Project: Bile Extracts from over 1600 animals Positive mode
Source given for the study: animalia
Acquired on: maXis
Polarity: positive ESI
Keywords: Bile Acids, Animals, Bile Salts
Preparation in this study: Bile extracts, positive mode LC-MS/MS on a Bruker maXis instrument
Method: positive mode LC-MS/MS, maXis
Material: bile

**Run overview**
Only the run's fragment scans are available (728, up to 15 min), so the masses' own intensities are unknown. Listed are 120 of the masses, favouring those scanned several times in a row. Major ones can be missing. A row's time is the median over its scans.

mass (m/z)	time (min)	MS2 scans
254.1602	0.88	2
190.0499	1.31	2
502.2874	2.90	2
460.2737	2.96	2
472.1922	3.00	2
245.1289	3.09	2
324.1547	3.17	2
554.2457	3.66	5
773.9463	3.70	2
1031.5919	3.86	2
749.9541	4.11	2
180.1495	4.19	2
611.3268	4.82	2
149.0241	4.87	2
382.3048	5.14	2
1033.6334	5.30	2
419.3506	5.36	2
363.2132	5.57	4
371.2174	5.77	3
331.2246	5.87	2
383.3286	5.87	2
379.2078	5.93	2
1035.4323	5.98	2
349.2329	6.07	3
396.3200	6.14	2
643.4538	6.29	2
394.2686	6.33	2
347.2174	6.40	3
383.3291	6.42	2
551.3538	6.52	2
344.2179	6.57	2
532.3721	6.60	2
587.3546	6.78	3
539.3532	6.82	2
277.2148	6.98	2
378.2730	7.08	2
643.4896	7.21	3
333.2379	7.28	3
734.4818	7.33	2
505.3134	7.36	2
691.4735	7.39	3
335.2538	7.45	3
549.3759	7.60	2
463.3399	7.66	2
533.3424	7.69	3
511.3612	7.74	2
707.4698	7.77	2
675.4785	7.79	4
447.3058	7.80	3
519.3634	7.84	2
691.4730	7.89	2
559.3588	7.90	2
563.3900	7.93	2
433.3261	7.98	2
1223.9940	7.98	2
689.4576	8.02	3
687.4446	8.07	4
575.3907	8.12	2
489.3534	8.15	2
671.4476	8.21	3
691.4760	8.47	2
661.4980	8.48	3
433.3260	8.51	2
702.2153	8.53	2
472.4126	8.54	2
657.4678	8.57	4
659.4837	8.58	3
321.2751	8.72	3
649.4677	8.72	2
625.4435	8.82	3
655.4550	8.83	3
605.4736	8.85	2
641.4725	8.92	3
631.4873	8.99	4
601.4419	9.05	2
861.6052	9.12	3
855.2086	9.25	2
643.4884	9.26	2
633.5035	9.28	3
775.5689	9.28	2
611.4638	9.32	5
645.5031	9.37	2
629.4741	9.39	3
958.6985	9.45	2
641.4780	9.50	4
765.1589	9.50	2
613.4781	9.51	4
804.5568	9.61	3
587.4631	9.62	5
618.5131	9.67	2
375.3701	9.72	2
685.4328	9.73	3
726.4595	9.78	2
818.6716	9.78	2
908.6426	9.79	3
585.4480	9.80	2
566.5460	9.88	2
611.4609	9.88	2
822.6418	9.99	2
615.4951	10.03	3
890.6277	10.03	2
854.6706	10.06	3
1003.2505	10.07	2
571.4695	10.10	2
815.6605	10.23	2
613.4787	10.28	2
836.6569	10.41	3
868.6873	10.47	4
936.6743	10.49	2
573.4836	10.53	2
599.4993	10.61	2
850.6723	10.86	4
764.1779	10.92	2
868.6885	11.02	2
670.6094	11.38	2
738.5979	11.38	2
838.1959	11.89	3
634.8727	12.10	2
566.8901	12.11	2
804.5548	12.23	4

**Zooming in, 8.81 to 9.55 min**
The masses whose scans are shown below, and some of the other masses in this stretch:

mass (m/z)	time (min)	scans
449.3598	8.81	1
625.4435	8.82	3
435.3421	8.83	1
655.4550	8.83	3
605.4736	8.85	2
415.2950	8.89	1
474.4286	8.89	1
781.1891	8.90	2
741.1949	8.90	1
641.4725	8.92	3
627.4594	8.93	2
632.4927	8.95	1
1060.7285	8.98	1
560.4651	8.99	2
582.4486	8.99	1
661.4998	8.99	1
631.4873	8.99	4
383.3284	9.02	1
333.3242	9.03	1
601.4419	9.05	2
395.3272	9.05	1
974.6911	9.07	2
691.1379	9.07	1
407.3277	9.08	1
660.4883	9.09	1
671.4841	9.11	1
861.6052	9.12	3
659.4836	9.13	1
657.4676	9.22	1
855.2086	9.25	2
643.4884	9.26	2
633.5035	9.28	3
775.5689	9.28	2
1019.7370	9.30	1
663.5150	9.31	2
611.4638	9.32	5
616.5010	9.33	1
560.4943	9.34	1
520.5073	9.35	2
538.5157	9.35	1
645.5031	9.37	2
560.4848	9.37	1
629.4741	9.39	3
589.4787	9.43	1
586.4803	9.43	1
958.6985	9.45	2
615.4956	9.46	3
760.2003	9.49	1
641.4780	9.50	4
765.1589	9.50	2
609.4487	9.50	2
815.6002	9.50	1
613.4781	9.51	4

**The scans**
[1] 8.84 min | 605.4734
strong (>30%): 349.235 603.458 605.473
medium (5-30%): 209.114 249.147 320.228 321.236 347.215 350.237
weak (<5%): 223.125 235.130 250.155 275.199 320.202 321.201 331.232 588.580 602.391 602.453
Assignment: Tentative composition C35H66NaO6+.
Fragment ions:
  209.114 C10H18NaO3+
  249.147 C13H22NaO3+
  349.235 C19H34NaO4+
  605.473 C35H66NaO6+ (precursor)

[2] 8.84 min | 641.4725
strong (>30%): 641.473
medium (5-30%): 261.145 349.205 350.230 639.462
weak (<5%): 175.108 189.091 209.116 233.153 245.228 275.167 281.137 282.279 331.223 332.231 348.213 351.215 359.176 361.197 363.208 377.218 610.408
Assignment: Tentative formulas, best first: C35H65N2O8+, score 0.09.

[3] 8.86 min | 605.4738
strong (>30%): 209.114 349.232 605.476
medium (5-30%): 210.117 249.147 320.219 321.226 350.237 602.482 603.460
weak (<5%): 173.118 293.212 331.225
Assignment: Tentative composition C35H66NaO6+.

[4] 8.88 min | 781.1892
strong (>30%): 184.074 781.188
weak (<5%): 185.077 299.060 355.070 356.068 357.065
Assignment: Likely siloxane background ion. A better scan would help confirm this.

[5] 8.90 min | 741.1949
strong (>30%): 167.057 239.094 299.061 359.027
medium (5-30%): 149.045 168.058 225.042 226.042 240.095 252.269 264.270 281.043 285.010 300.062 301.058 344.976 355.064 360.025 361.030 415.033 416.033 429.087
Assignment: Likely siloxane background ion.

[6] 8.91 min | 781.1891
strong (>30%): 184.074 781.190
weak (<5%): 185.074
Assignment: Likely siloxane background ion. A better scan would help confirm this.

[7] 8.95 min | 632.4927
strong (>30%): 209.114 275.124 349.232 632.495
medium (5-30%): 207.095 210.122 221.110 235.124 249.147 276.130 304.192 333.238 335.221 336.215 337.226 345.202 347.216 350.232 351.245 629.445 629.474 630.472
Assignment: Tentative composition C39H67O6+. The selected precursor is its M+1 isotope peak.

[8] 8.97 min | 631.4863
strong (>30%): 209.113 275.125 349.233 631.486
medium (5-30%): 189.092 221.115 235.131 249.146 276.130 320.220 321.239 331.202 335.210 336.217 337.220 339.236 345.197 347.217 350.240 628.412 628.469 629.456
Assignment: Tentative formulas, best first: C34H67N2O8+, score 0.21.

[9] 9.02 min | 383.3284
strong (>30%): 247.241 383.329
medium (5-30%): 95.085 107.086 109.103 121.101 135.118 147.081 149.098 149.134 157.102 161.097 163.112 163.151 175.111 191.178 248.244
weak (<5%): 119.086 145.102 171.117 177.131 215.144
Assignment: [M+H]+ of C27H42O; best candidate, uncertain: CC(C)CCCC(C)C1CCC2C3=CC=C4CC(=O)CCC4(C)C3CCC21C. Likely class: Steroids and steroid derivatives.
Fragment ions:
  95.085 C7H11+
  107.086 C8H11+
  119.086 C9H11+
  121.101 C9H13+
  135.118 C10H15+
  145.102 C11H13+
  147.081 C10H11O+
  157.102 C12H13+
  161.097 C11H13O+
  163.112 C11H15O+
  171.117 C13H15+
  175.111 C12H15O+
  215.144 C15H19O+
  247.241 C18H31+
  383.329 C27H43O+ (precursor)
Candidates for C27H42O [M+H]+, with the chance of each:
  65% CC(C)CCCC(C)C1CCC2C3=CC=C4CC(=O)CCC4(C)C3CCC21C
  10% 3,5-cholestadien-7-one, CC(C)CCCC(C)C1CCC2C3C(=O)C=C4C=CCCC4(C)C3CCC12C
  25% other

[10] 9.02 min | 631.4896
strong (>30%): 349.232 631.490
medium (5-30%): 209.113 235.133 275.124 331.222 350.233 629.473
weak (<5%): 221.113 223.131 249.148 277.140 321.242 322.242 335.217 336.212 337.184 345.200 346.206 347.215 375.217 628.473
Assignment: Tentative composition C39H67O6+. A better scan would help confirm this.

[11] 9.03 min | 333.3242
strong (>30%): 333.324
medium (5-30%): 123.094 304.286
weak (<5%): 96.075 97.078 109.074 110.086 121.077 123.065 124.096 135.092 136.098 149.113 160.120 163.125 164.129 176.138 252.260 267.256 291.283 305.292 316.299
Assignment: Ion C22H41N2+, likely [M+H]+ of C22H40N2; structure open.

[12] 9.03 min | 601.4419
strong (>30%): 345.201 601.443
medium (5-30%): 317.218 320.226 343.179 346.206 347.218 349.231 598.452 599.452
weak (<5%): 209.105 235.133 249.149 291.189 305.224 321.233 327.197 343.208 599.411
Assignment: Tentative composition C35H62NaO6+.

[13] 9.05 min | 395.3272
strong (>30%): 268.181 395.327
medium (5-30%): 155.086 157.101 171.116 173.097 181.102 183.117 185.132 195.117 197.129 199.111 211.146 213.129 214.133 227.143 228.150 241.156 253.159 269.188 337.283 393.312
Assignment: Tentative formulas, best first: C26H44NaO+, score 0.17. Low-mass fragments fit 157.101 C12H13+, 155.086 C12H11+.

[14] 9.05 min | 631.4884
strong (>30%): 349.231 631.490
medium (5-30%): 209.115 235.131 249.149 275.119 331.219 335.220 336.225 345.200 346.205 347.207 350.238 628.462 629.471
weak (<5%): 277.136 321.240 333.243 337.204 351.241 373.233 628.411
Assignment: Tentative composition C39H67O6+. A better scan would help confirm this. Some main peaks are unassigned, so the spectrum may be mixed.

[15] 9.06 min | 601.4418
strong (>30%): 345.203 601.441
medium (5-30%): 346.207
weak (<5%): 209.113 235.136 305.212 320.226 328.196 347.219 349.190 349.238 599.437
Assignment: Tentative composition C35H62NaO6+.
Fragment ions:
  345.203 C19H30NaO4+
  347.219 C19H32NaO4+
  349.238 C21H33O4+

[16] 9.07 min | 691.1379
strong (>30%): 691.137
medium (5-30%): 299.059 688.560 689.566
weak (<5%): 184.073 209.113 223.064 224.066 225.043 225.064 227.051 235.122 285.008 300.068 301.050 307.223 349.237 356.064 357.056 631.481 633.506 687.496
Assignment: Likely inorganic or metal-containing ion. A better scan would help confirm this.

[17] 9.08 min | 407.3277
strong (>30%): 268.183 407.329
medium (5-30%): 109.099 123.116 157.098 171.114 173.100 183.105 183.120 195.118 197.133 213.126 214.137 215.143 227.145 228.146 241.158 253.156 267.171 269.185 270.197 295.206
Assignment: Unknown.

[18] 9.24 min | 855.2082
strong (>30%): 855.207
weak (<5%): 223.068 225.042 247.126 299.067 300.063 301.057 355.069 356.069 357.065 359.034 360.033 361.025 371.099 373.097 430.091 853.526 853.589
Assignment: Tentative composition C42H40NaO18+. A better scan would help confirm this.
Fragment ions:
  299.067 C18H12NaO3+
  300.063 C16H12O6+•
  301.057 C12H13O9+
  356.069 C22H12O5+•
  360.033 C13H12O12+•
  371.099 C16H19O10+
  855.207 C42H40NaO18+ (precursor)

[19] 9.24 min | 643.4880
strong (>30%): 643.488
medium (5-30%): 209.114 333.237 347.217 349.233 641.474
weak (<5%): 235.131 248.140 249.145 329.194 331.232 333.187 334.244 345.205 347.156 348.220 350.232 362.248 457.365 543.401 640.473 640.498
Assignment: Tentative formulas, best first: C35H67N2O8+, score 0.15.

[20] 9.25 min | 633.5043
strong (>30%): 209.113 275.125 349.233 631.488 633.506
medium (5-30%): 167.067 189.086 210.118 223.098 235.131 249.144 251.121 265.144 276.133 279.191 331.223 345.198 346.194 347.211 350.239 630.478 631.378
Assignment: Composition C37H70NaO6+; not identified further. A better scan would help confirm this.

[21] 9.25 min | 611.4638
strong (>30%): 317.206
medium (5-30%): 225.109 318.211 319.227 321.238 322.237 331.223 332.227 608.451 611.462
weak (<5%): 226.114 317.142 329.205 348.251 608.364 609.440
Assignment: Tentative composition C37H64NaO5+. A better scan would help confirm this.

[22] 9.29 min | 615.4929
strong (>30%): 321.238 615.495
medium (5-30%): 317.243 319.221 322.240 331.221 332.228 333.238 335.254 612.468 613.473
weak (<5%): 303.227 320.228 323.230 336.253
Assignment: Tentative composition C37H68NaO5+. A better scan would help confirm this.

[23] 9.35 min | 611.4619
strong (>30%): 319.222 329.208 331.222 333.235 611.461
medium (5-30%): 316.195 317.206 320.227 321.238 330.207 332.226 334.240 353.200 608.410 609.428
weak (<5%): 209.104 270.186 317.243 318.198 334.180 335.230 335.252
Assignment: Tentative composition C37H64NaO5+. A better scan would help confirm this.

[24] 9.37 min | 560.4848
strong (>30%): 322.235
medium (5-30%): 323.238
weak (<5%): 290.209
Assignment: Tentative formulas, best first: C32H66NO6+, score 0.58. The first would be C32H62O6 as [M+NH4]+.

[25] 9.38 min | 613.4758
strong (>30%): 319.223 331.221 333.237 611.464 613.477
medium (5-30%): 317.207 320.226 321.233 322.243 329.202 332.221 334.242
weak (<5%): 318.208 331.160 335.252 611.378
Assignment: Tentative formulas, best first: C34H65N2O7+, score 0.25.

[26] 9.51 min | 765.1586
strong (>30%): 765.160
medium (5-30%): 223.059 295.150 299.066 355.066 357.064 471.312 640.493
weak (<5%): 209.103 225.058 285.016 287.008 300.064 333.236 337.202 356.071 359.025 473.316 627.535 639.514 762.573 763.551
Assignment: Likely siloxane background ion. A better scan would help confirm this.

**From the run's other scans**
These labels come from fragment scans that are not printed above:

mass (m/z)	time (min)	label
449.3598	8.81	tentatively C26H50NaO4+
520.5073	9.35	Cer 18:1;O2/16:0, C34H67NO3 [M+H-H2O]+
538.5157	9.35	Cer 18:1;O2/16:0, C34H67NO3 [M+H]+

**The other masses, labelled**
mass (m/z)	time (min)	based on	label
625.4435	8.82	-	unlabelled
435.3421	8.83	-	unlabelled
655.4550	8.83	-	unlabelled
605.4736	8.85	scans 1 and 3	tentatively C35H66NaO6+
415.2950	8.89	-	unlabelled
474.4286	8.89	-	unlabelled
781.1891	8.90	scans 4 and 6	probably a siloxane background ion
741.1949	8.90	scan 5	probably a siloxane background ion
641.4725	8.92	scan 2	unlabelled
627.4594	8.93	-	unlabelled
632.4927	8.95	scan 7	perhaps an isotope peak of C39H67O6+
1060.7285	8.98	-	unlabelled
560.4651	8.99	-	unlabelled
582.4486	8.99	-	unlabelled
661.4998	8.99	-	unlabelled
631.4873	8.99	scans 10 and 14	tentatively C39H67O6+
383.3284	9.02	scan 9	tentatively CC(C)CCCC(C)C1CCC2C3=CC=C4CC(=O)CCC4(C)C3CCC21C, C27H42O [M+H]+
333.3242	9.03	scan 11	probably C22H40N2 [M+H]+
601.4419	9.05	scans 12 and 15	tentatively C35H62NaO6+
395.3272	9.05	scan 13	unlabelled
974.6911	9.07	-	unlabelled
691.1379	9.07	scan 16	probably an inorganic or metal-containing ion
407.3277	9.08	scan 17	unlabelled
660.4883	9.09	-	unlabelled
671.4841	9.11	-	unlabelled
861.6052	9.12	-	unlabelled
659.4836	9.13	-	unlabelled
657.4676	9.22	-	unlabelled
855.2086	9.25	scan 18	tentatively C42H40NaO18+
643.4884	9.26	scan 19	unlabelled
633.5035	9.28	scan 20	probably C37H70NaO6+
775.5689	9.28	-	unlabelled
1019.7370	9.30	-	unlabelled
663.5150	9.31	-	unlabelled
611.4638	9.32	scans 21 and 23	tentatively C37H64NaO5+
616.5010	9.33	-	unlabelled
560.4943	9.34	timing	probably [M+Na]+ of the molecule that gives 538.5157 (Cer 18:1;O2/16:0)
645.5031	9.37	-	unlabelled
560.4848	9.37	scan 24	unlabelled
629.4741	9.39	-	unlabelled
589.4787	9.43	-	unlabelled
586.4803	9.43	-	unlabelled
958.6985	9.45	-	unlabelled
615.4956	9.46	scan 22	tentatively C37H68NaO5+
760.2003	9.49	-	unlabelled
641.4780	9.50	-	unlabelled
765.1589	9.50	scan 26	probably a siloxane background ion
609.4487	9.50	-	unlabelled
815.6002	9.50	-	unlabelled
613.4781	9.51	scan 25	unlabelled

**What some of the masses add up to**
- At 9.35 min, 2 masses probably come from one molecule, Cer 18:1;O2/16:0 (C34H67NO3): 538.5157 [M+H]+ and 560.4943 [M+Na]+.